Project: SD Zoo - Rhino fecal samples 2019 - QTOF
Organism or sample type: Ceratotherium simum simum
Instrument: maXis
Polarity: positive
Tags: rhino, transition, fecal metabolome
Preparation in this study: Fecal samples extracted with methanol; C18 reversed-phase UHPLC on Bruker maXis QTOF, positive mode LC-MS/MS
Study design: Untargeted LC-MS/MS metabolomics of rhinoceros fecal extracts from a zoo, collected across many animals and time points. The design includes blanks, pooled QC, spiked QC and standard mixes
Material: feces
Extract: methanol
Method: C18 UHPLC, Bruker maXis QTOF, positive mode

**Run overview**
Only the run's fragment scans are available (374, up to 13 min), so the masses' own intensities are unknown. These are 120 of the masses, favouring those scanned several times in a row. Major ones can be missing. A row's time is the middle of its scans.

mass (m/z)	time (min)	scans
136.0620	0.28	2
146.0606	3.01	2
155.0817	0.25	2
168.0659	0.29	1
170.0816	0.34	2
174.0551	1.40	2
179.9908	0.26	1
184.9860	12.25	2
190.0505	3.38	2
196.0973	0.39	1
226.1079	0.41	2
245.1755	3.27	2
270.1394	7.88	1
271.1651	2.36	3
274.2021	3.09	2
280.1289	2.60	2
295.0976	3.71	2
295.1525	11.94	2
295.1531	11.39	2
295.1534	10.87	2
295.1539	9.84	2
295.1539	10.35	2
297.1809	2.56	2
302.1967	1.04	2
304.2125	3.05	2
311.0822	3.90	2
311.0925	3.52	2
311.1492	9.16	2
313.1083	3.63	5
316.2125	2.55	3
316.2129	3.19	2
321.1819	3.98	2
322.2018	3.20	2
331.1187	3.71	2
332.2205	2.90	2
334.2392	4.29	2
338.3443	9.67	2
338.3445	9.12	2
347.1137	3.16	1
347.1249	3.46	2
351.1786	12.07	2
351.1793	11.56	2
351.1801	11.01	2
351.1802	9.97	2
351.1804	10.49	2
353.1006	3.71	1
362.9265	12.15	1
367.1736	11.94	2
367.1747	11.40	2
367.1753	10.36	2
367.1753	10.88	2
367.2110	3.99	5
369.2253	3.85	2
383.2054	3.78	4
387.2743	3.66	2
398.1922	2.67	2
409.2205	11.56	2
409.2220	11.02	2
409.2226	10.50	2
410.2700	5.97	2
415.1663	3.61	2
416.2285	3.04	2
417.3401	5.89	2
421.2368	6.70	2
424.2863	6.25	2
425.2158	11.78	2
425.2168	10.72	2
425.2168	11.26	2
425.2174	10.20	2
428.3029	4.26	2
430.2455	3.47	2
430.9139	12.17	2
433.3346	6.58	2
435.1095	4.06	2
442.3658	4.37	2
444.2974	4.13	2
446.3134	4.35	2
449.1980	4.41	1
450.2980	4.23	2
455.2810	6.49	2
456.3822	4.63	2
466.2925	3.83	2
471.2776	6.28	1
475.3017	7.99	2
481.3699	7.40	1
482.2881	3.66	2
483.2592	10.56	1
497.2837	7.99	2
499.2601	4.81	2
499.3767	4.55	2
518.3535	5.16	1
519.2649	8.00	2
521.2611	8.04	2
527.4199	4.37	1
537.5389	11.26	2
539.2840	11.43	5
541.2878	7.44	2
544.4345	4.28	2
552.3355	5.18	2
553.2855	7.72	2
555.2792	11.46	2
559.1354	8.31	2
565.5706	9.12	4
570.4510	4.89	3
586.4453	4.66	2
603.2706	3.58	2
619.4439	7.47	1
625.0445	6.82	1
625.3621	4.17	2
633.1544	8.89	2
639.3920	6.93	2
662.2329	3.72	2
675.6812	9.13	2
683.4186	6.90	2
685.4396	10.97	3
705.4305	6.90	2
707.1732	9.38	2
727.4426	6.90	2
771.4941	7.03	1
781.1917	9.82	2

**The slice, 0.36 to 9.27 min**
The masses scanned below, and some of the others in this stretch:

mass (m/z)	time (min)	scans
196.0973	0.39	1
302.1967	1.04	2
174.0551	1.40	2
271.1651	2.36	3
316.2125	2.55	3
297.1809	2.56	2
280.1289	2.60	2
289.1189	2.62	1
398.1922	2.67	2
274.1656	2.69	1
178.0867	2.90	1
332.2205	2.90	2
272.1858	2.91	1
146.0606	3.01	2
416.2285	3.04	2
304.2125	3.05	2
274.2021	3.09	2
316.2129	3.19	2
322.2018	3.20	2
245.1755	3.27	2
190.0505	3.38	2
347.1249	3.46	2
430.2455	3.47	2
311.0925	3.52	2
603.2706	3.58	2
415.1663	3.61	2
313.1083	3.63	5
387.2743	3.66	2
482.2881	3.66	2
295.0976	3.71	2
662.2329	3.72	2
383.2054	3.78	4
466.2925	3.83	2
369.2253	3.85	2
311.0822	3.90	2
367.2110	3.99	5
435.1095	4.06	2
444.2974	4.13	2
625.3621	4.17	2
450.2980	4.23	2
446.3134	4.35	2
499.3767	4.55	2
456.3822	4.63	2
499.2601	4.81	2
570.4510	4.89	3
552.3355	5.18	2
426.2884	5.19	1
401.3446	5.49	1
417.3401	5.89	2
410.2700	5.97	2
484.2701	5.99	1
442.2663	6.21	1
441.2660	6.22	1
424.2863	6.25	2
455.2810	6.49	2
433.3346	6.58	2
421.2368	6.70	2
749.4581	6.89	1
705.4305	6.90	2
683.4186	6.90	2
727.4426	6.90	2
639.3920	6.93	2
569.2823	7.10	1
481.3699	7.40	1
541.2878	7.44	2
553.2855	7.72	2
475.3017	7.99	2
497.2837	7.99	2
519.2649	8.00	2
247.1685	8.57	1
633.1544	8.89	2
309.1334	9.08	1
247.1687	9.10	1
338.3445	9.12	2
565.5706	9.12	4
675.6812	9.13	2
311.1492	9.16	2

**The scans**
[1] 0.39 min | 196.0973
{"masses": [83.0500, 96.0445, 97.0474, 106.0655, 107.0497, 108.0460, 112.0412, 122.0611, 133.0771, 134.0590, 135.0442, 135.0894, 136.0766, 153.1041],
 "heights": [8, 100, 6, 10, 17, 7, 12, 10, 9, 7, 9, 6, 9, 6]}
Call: Composition C10H14NO3+; not identified further. Confidence 1.00.
Peak formulas, by exact mass:
  136.0766 = C8H10NO+ loss of C2H4O2
  135.0442 = C8H7O2+ loss of C2H7NO
  134.0590 = C8H8NO+ loss of C2H6O2
  122.0611 = C7H8NO+ loss of C3H6O2
  112.0412 = C5H6NO2+ loss of C5H8O
  108.0460 = C6H6NO+ loss of C4H8O2
  107.0497 = C7H7O+ loss of C3H7NO2
  106.0655 = C7H8N+ loss of C3H6O3
  96.0445 = C5H6NO+ loss of C5H8O2
  83.0500 = C5H7O+ loss of C5H7NO2

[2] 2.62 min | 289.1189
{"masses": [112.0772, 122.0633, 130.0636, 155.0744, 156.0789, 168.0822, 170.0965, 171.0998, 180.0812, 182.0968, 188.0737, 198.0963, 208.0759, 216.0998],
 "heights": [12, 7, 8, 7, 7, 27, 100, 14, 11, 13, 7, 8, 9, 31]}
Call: Ion C15H17N2O4+, likely [M+H]+ of C15H16N2O4; structure open. Confidence 0.95.
Ranked candidates for C15H16N2O4 [M+H]+:
  O=C(O)CCC1NC(C(=O)O)Cc2c1[nH]c1ccccc21, p=49%
  O=C(O)CCC1(C(=O)O)NCCc2c1[nH]c1ccccc21, p=9%
  other, p=42%
Peak formulas, by exact mass:
  208.0759 = C14H10NO+
  182.0968 = C13H12N+ loss of C2H5NO4
  180.0812 = C13H10N+ loss of C2H7NO4
  170.0965 = C12H12N+ loss of C3H5NO4
  168.0822 = C12H10N+ loss of C3H7NO4
  112.0772 = C6H10NO+ loss of C9H7NO3

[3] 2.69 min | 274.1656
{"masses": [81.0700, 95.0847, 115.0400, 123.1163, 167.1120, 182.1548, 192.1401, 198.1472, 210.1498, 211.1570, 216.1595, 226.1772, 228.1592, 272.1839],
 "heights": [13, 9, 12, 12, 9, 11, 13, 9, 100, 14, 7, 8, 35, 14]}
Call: Ion C13H24NO5+, likely [M+H]+ of C13H23NO5; structure open. Confidence 0.94.
Peak formulas, by exact mass:
  228.1592 = C12H22NO3+ loss of CH2O2
  216.1595 = C11H22NO3+ loss of C2H2O2
  210.1498 = C12H20NO2+ loss of CH2O2 + H2O
  192.1401 = C12H18NO+
  182.1548 = C11H20NO+ loss of C2H4O4
  123.1163 = C9H15+ loss of C4H9NO5
  115.0400 = C5H7O3+ loss of C8H17NO2
  95.0847 = C7H11+ loss of C6H13NO5
  81.0700 = C6H9+ loss of C7H15NO5

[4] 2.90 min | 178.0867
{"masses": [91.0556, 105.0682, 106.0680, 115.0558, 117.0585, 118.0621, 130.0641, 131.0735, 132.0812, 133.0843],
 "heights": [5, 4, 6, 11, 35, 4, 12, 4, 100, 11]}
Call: Ion C10H12NO2+, likely [M+H]+ of C10H11NO2; structure open. Confidence 0.99.
Ranked candidates for C10H11NO2 [M+H]+:
  1,2,3,4-tetrahydroquinoline-2-carboxylic acid, O=C(O)C1CCc2ccccc2N1, p=44%
  1,2,3,4-tetrahydroquinolin-2-yl formate, O=COC1CCc2ccccc2N1, p=4%
  other, p=52%
Peak formulas, by exact mass:
  132.0812 = C9H10N+ loss of CH2O2
  130.0641 = C9H8N+ loss of CH4O2
  115.0558 = C9H7+ loss of CH5NO2
  91.0556 = C7H7+ loss of C3H5NO2

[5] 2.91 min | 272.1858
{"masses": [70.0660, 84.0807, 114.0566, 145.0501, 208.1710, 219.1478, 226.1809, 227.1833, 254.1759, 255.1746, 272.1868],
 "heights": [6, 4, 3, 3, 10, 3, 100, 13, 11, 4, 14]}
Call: Ion C14H26NO4+, likely [M+H]+ of C14H25NO4; structure open. Confidence 0.90. Class: Carboxylic acids and derivatives.
Peak formulas, by exact mass:
  272.1868 = precursor
  254.1759 = C14H24NO3+ loss of H2O
  226.1809 = C13H24NO2+ loss of CH2O2
  208.1710 = C13H22NO+ loss of CH2O2 + H2O
  70.0660 = C4H8N+

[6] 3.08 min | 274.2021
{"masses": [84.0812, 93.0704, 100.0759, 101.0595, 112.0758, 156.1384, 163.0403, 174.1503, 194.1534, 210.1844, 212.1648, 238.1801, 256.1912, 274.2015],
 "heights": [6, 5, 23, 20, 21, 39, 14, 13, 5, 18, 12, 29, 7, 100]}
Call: Ion C14H28NO4+, likely [M+H]+ of C14H27NO4; structure open. Confidence 0.98. Class: Fatty Acyls.
Ranked candidates for C14H27NO4 [M+H]+:
  O=C(O)CCCCCCCCNCCCCC(=O)O (in silico), p=15%
  other, p=85%
Peak formulas, by exact mass:
  274.2015 = precursor
  256.1912 = C14H26NO3+ loss of H2O
  238.1801 = C14H24NO2+ loss of 2 H2O
  212.1648 = C12H22NO2+ loss of C2H6O2
  210.1844 = C13H24NO+ loss of CH2O2 + H2O
  194.1534 = C12H20NO+
  174.1503 = C9H20NO2+ loss of C5H8O2
  156.1384 = C9H18NO+ loss of C5H10O3
  112.0758 = C6H10NO+ loss of C8H18O3
  101.0595 = C5H9O2+ loss of C9H19NO2
  100.0759 = C5H10NO+ loss of C9H18O3
  93.0704 = C7H9+
  84.0812 = C5H10N+ loss of C9H18O4

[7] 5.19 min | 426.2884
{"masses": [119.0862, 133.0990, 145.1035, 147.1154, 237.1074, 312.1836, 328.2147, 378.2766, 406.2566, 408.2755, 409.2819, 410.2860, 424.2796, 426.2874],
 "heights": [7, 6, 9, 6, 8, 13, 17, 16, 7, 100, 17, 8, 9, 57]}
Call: Best ion formula, uncertain: C23H40NO6+. Confidence 0.57.
Ranked candidates for C23H39NO6 [M+H]+:
  Prostaglandin E2 serinol amide, CCCCCC(O)C=CC1C(O)CC(=O)C1CC=CCCCC(=O)NC(CO)CO, p=14%
  other, p=86%
Peak formulas, by exact mass:
  426.2874 = precursor
  408.2755 = C23H38NO5+ loss of H2O
  328.2147 = C17H30NO5+ loss of C6H10O
  312.1836 = C16H26NO5+ loss of C7H14O
  145.1035 = C11H13+
  119.0862 = C9H11+

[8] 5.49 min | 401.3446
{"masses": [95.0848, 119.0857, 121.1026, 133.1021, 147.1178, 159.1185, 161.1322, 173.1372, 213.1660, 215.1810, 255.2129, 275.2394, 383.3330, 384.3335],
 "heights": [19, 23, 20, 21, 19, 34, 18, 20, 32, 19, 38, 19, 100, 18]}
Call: Ion C27H45O2+, likely [M+H-2H2O]+ of C27H48O4; structure open. Confidence 0.78. Class: Steroids and steroid derivatives. This scan alone may not settle the call.
Ranked candidates for C27H48O4 [M+H-2H2O]+:
  5beta-cholestane-3alpha,7alpha,12alpha,26-tetrol, CC(CO)CCCC(C)C1CCC2C3C(O)CC4CC(O)CCC4(C)C3CC(O)C12C, p=22%
  other, p=78%
Peak formulas, by exact mass:
  383.3330 = C27H43O+ loss of H2O
  275.2394 = C19H31O+ loss of C8H14O
  255.2129 = C19H27+ loss of C8H18O2
  215.1810 = C16H23+ loss of C11H22O2
  213.1660 = C16H21+ loss of C11H24O2
  161.1322 = C12H17+
  159.1185 = C12H15+
  147.1178 = C11H15+
  133.1021 = C10H13+
  121.1026 = C9H13+
  119.0857 = C9H11+
  95.0848 = C7H11+

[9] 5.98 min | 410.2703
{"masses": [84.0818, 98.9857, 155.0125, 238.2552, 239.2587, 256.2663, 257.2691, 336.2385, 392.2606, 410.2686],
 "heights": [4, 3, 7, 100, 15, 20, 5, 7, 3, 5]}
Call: Ion C19H41NO6P+, likely [M+H]+ of C19H40NO6P; structure open. Confidence 0.79.
Peak formulas, by exact mass:
  410.2686 = precursor
  256.2663 = C16H34NO+ loss of C3H7O5P
  238.2552 = C16H32N+ loss of C3H9O6P

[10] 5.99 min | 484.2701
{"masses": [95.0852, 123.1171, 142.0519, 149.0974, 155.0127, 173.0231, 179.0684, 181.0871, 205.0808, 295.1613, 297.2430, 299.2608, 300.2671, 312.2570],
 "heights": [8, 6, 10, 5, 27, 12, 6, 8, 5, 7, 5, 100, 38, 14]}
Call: Likely the lipid LPS 15:0 (C21H42NO9P, [M+H]+). Confidence 0.73.
Peak formulas, by exact mass:
  312.2570 = C18H34NO3+ loss of C3H9O6P
  299.2608 = C18H35O3+ loss of C3H8NO6P
  297.2430 = C18H33O3+ loss of C3H10NO6P
  181.0871 = C10H13O3+
  149.0974 = C10H13O+
  142.0519 = C6H8NO3+
  123.1171 = C9H15+
  95.0852 = C7H11+

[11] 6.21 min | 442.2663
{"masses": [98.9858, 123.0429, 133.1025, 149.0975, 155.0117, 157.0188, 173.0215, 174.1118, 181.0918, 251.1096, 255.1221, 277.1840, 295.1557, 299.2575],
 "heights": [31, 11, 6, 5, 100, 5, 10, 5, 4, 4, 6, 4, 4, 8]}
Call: Best ion formula, uncertain: C20H42O8P+. What was isolated is the M+1 isotope of that ion. Confidence 0.57.

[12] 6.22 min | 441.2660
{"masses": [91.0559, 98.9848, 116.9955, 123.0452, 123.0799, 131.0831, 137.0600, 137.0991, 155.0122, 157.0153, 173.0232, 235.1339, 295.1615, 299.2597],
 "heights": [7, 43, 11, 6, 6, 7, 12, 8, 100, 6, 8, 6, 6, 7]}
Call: Best ion formula, uncertain: C24H41O5S+. Confidence 0.58.
Ranked candidates for C24H40O5S [M+H]+:
  17-(4-methylphenyl)sulfonyloxyheptadecanoic acid, Cc1ccc(S(=O)(=O)OCCCCCCCCCCCCCCCCC(=O)O)cc1, p=43%
  other, p=57%
Peak formulas, by exact mass:
  299.2597 = C18H35O3+ loss of C6H6O2S
  295.1615 = C13H27O5S+ loss of C11H14
  235.1339 = C14H19O3+
  137.0600 = C8H9O2+
  123.0799 = C8H11O+
  123.0452 = C7H7O2+
  91.0559 = C7H7+

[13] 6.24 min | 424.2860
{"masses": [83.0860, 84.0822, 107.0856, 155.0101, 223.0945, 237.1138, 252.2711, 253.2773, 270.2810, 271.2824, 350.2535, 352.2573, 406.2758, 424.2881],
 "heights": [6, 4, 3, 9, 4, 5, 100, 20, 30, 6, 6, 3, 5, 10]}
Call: Best ion formula, uncertain: C20H43NO6P+. This scan alone may not settle the call. Confidence 0.74.
Peak formulas, by exact mass:
  424.2881 = precursor
  406.2758 = C20H41NO5P+ loss of H2O
  270.2810 = C17H36NO+ loss of C3H7O5P
  252.2711 = C17H34N+ loss of C3H9O6P
  155.0101 = C3H8O5P+
  84.0822 = C5H10N+
  83.0860 = C6H11+

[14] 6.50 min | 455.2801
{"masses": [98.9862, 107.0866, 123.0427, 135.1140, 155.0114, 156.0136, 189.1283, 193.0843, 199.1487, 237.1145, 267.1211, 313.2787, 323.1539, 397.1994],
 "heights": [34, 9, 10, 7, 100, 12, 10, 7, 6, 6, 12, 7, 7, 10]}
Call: Ion C21H44O8P+, likely [M+H]+ of C21H43O8P; structure open. Confidence 0.90. Class: Glycerophospholipids.
Peak formulas, by exact mass:
  397.1994 = C17H34O8P+ loss of C4H10
  313.2787 = C19H37O3+ loss of C2H7O5P
  237.1145 = C13H17O4+
  199.1487 = C15H19+
  189.1283 = C13H17O+
  155.0114 = C3H8O5P+
  123.0427 = C7H7O2+
  107.0866 = C8H11+
  98.9862 = H4O4P+

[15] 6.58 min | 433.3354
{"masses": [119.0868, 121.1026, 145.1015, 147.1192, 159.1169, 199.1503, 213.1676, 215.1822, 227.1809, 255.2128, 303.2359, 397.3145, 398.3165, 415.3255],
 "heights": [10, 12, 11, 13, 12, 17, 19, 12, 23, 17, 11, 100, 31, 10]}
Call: Likely trihydroxycholestanoic acid, CC(CCCC(C)C1CCC2C3C(O)CC4CC(O)CCC4(C)C3CC(O)C12C)C(=O)O or a close isomer (C27H46O5, [M+H-H2O]+). Confidence 0.82. Class: Steroids and steroid derivatives.
Ranked candidates:
  trihydroxycholestanoic acid, CC(CCCC(C)C1CCC2C3C(O)CC4CC(O)CCC4(C)C3CC(O)C12C)C(=O)O as [M+H-H2O]+, p=13%
  3beta,7alpha-Dihydroxy-5-cholestenoate, CC(CCCC(C)C1CCC2C3C(O)C=C4CC(O)CCC4(C)C3CCC12C)C(=O)O as [M+H]+, p=4%
  3beta,4beta-dihydroxycholest-5-en-26-oate, CC(CCCC(C)C1CCC2C3CC=C4C(O)C(O)CCC4(C)C3CCC12C)C(=O)O as [M+H]+, p=4%
  other, p=79%
Peak formulas, by exact mass:
  415.3255 = C27H43O3+ loss of H2O
  397.3145 = C27H41O2+ loss of 2 H2O
  303.2359 = C20H31O2+ loss of C7H14O2
  255.2128 = C19H27+ loss of C8H18O4
  227.1809 = C17H23+
  215.1822 = C16H23+
  199.1503 = C15H19+
  159.1169 = C12H15+
  147.1192 = C11H15+
  145.1015 = C11H13+
  121.1026 = C9H13+
  119.0868 = C9H11+

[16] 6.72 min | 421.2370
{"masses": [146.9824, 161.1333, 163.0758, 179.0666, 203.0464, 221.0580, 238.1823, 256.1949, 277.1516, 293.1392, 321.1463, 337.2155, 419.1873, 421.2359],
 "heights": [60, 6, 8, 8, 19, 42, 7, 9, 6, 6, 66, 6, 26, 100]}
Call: [M+Na]+ of C18H39O7P; a weak lead is Tri(butoxyethyl)phosphate, CCCCOCCOP(=O)(OCCOCCCC)OCCOCCCC or something close to it. This scan alone may not settle the call. Confidence 0.70.
Ranked candidates for C18H39O7P [M+Na]+:
  Tri(butoxyethyl)phosphate, CCCCOCCOP(=O)(OCCOCCCC)OCCOCCCC, p=45%
  other, p=55%
Peak formulas, by exact mass:
  421.2359 = precursor
  337.2155 = C16H34O5P+ loss of C2H5NaO2
  321.1463 = C12H27NaO6P+ loss of C6H12O
  163.0758 = C10H11O2+
  161.1333 = C12H17+
  146.9824 = C2H5NaO4P+

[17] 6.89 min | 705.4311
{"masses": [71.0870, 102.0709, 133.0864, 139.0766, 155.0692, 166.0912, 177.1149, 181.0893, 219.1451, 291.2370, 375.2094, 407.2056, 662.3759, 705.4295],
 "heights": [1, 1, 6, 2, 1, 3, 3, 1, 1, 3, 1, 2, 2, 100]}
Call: Best ion formula, uncertain: C32H65O16+. This scan alone may not settle the call. Confidence 0.76.
Peak formulas, by exact mass:
  705.4295 = precursor
  375.2094 = C29H27+
  177.1149 = C8H17O4+
  155.0692 = C8H11O3+
  139.0766 = C8H11O2+
  133.0864 = C6H13O3+
  71.0870 = C5H11+

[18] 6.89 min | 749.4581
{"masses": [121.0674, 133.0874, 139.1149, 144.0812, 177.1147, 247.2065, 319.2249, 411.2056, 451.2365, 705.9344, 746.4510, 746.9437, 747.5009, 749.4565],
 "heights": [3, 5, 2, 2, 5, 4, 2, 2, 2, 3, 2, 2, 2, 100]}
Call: Best ion formula, uncertain: C34H69O17+. This scan alone may not settle the call.

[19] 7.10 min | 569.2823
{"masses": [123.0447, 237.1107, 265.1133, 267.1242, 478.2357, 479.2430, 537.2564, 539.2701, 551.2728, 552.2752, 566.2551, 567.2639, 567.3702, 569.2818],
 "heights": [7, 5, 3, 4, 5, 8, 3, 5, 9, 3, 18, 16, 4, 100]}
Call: Best ion formula, uncertain: C33H37N4O5+. This scan alone may not settle the call. Confidence 0.74.
Peak formulas, by exact mass:
  569.2818 = precursor
  551.2728 = C33H35N4O4+ loss of H2O
  539.2701 = C32H35N4O4+ loss of CH2O
  537.2564 = C32H33N4O4+ loss of CH4O
  479.2430 = C30H31N4O2+ loss of C3H6O3
  237.1107 = C13H17O4+
  123.0447 = C7H7O2+

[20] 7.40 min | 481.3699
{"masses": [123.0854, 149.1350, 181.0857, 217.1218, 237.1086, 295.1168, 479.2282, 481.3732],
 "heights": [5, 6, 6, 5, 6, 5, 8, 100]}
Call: Best ion formula, uncertain: C30H50NaO3+. Another ion of the same compound would help confirm this.

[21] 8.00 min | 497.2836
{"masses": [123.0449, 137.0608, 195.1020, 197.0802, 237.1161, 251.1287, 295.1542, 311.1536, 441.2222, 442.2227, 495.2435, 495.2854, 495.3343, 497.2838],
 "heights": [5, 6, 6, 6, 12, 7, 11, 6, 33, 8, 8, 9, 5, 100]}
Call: [M+H]+ of C24H40N4O5S; best candidate, uncertain: Cc1c(C)c(S(=O)(=O)NC(N)=NCCCC(N)C(=O)OC(C)(C)C)c(C)c2c1OC(C)(C)CC2. This scan alone may not settle the call. Confidence 0.53.
Ranked candidates for C24H40N4O5S [M+H]+:
  Cc1c(C)c(S(=O)(=O)NC(N)=NCCCC(N)C(=O)OC(C)(C)C)c(C)c2c1OC(C)(C)CC2, p=53%
  other, p=47%
Peak formulas, by exact mass:
  497.2838 = precursor
  441.2222 = C20H33N4O5S+ loss of C4H8
  311.1536 = C14H23N4O2S+ loss of C10H18O3
  295.1542 = C16H23O5+
  195.1020 = C11H15O3+
  137.0608 = C8H9O2+
  123.0449 = C7H7O2+

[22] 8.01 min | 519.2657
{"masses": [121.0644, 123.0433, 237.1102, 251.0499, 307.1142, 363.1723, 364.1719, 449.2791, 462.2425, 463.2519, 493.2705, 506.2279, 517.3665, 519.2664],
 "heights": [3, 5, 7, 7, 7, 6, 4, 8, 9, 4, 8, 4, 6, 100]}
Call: Comes out with scan 21, and together they fit one molecule, C24H40N4O5S, as [M+H]+ there and [M+Na]+ here. That would make the ion C24H40N4NaO5S+.
Peak formulas, by exact mass:
  519.2664 = precursor
  307.1142 = C15H19N2O3S+

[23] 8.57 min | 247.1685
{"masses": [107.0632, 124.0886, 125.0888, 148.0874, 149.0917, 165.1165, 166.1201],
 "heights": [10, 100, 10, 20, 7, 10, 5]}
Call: Best ion formula, uncertain: C12H19N6+. Confidence 0.74.
Peak formulas, by exact mass:
  148.0874 = C8H10N3+ loss of C4H9N3
  124.0886 = C6H10N3+ loss of C6H9N3

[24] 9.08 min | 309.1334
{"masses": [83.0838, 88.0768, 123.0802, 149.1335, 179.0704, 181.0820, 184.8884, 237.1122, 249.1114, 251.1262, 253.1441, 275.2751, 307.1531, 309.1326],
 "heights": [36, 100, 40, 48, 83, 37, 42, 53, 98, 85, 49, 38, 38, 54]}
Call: Best ion formula, uncertain: C14H22NaO6+. This scan alone may not settle the call. Confidence 0.70.
Peak formulas, by exact mass:
  309.1326 = precursor
  249.1114 = C12H18NaO4+ loss of C2H4O2
  149.1335 = C11H17+ loss of C3H5NaO6

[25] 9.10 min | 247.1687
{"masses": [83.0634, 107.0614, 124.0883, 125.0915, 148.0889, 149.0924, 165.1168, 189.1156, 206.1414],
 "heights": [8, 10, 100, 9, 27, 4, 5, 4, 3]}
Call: Best ion formula, uncertain: C12H19N6+. Confidence 0.74.
Peak formulas, by exact mass:
  148.0889 = C8H10N3+ loss of C4H9N3
  124.0883 = C6H10N3+ loss of C6H9N3
  107.0614 = C6H7N2+ loss of C6H12N4

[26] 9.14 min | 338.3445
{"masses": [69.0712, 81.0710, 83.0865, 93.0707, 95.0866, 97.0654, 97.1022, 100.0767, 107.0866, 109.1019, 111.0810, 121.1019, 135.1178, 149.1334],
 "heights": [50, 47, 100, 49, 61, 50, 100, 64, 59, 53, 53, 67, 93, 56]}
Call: A weak lead: FA 22:1 amide, C22H43NO, [M+H]+. Confidence 0.50.
Peak formulas, by exact mass:
  149.1334 = C11H17+
  135.1178 = C10H15+
  121.1019 = C9H13+
  111.0810 = C7H11O+
  109.1019 = C8H13+
  107.0866 = C8H11+
  100.0767 = C5H10NO+
  97.1022 = C7H13+
  97.0654 = C6H9O+
  95.0866 = C7H11+
  93.0707 = C7H9+
  83.0865 = C6H11+
  81.0710 = C6H9+
  69.0712 = C5H9+

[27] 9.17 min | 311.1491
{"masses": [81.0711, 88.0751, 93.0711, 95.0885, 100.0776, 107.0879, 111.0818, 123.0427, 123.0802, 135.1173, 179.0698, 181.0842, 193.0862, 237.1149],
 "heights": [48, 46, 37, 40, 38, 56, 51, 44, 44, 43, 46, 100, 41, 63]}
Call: Best ion formula, uncertain: C14H24NaO6+. This scan alone may not settle the call. Confidence 0.73.
Peak formulas, by exact mass:
  237.1149 = C13H17O4+
  181.0842 = C8H14NaO3+ loss of C6H10O3
  179.0698 = C8H12NaO3+ loss of C6H12O3
  135.1173 = C10H15+ loss of C4H9NaO6
  123.0427 = C5H8NaO2+ loss of C9H16O4
  111.0818 = C7H11O+
  107.0879 = C8H11+
  93.0711 = C7H9+
  81.0711 = C6H9+

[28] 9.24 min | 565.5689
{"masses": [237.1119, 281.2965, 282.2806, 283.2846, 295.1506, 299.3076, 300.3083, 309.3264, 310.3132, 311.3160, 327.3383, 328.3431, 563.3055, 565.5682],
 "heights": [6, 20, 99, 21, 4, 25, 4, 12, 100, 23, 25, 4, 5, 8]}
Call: [M+H]+ of C36H72N2O2; a weak lead is N-[2-(hexadecanoylamino)ethyl]octadecanamide, CCCCCCCCCCCCCCCCCC(=O)NCCNC(=O)CCCCCCCCCCCCCCC or something close to it. This scan alone may not settle the call. Confidence 0.69.
Peak formulas, by exact mass:
  565.5682 = precursor
  327.3383 = C20H43N2O+
  310.3132 = C20H40NO+
  309.3264 = C20H41N2+
  299.3076 = C18H39N2O+
  282.2806 = C18H36NO+
  281.2965 = C18H37N2+

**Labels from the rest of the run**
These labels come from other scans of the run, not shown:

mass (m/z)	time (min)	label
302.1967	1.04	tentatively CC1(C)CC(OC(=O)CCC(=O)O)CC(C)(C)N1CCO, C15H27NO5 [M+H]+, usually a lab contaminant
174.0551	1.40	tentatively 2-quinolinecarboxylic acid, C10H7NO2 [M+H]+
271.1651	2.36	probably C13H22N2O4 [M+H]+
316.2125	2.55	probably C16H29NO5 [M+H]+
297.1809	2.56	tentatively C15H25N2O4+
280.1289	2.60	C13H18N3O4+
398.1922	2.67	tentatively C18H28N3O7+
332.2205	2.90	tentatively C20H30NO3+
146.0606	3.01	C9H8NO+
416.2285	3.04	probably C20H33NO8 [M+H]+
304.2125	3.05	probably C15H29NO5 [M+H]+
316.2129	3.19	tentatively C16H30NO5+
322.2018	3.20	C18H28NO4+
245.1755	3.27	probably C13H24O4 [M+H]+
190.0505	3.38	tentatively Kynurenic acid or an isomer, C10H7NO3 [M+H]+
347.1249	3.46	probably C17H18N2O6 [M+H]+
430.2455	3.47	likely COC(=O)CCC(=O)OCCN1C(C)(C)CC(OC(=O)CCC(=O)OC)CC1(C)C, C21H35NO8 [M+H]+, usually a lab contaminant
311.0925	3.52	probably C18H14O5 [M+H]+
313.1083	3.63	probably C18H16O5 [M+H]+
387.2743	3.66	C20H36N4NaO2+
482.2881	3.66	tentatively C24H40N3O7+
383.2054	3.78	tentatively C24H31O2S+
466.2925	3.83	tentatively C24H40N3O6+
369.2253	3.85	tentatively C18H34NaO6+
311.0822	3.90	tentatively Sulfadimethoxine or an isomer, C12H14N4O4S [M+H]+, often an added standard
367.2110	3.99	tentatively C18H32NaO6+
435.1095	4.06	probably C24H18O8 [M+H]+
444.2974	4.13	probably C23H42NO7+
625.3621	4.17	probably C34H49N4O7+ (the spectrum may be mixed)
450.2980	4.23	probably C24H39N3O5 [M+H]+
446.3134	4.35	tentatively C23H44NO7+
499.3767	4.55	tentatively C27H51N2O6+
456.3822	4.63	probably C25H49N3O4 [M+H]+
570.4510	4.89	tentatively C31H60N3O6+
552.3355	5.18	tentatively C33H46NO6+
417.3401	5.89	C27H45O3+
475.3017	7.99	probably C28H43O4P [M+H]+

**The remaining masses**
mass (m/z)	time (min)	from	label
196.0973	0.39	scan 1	C10H14NO3+
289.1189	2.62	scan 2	probably C15H16N2O4 [M+H]+
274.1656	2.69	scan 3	probably C13H23NO5 [M+H]+
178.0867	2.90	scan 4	probably C10H11NO2 [M+H]+
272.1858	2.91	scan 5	probably C14H25NO4 [M+H]+
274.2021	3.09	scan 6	probably C14H27NO4 [M+H]+
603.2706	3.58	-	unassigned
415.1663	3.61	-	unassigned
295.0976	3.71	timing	probably [M+H-H2O]+ of the molecule that gives 313.1083 (C18H16O5)
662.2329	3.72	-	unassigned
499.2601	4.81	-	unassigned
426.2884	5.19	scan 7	tentatively C23H40NO6+
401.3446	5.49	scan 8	probably C27H48O4 [M+H-2H2O]+
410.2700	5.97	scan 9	probably C19H40NO6P [M+H]+
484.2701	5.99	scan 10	likely LPS 15:0, C21H42NO9P [M+H]+
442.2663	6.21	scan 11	perhaps an isotope peak of C20H42O8P+
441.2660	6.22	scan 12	tentatively C24H41O5S+
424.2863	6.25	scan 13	tentatively C20H43NO6P+
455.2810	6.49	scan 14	probably C21H43O8P [M+H]+
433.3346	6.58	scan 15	likely trihydroxycholestanoic acid or an isomer, C27H46O5 [M+H-H2O]+
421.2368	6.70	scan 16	tentatively Tri(butoxyethyl)phosphate or an isomer, C18H39O7P [M+Na]+, usually a lab contaminant
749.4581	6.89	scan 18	tentatively C34H69O17+
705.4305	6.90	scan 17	tentatively C32H65O16+
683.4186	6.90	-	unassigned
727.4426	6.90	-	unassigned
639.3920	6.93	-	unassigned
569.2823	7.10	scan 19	tentatively C33H37N4O5+
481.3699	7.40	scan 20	tentatively C30H50NaO3+
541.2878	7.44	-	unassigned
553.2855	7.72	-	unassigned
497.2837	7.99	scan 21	tentatively Cc1c(C)c(S(=O)(=O)NC(N)=NCCCC(N)C(=O)OC(C)(C)C)c(C)c2c1OC(C)(C)CC2, C24H40N4O5S [M+H]+
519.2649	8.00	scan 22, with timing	probably [M+Na]+ of the molecule that gives 497.2837 (C24H40N4O5S)
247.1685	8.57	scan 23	tentatively C12H19N6+
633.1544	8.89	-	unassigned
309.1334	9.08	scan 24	tentatively C14H22NaO6+
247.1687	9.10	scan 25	tentatively C12H19N6+
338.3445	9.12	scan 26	tentatively FA 22:1 amide, C22H43NO [M+H]+, usually a lab contaminant
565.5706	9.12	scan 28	tentatively N-[2-(hexadecanoylamino)ethyl]octadecanamide or an isomer, C36H72N2O2 [M+H]+, usually a lab contaminant
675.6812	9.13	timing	probably [2M+H]+ of the molecule that gives 338.3445 (tentatively FA 22:1 amide), usually a lab contaminant
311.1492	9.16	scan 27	tentatively C14H24NaO6+

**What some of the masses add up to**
- At 3.63 min, 2 masses probably come from one molecule, C18H16O5: 313.1083 [M+H]+ and 295.0976 [M+H-H2O]+.
- At 7.99 min, 2 masses probably come from one molecule, tentatively Cc1c(C)c(S(=O)(=O)NC(N)=NCCCC(N)C(=O)OC(C)(C)C)c(C)c2c1OC(C)(C)CC2 (C24H40N4O5S): 497.2837 [M+H]+ and 519.2649 [M+Na]+.
- At 9.12 min, 2 masses probably come from one molecule, tentatively FA 22:1 amide (C22H43NO), usually a lab contaminant: 338.3445 [M+H]+ and 675.6812 [2M+H]+.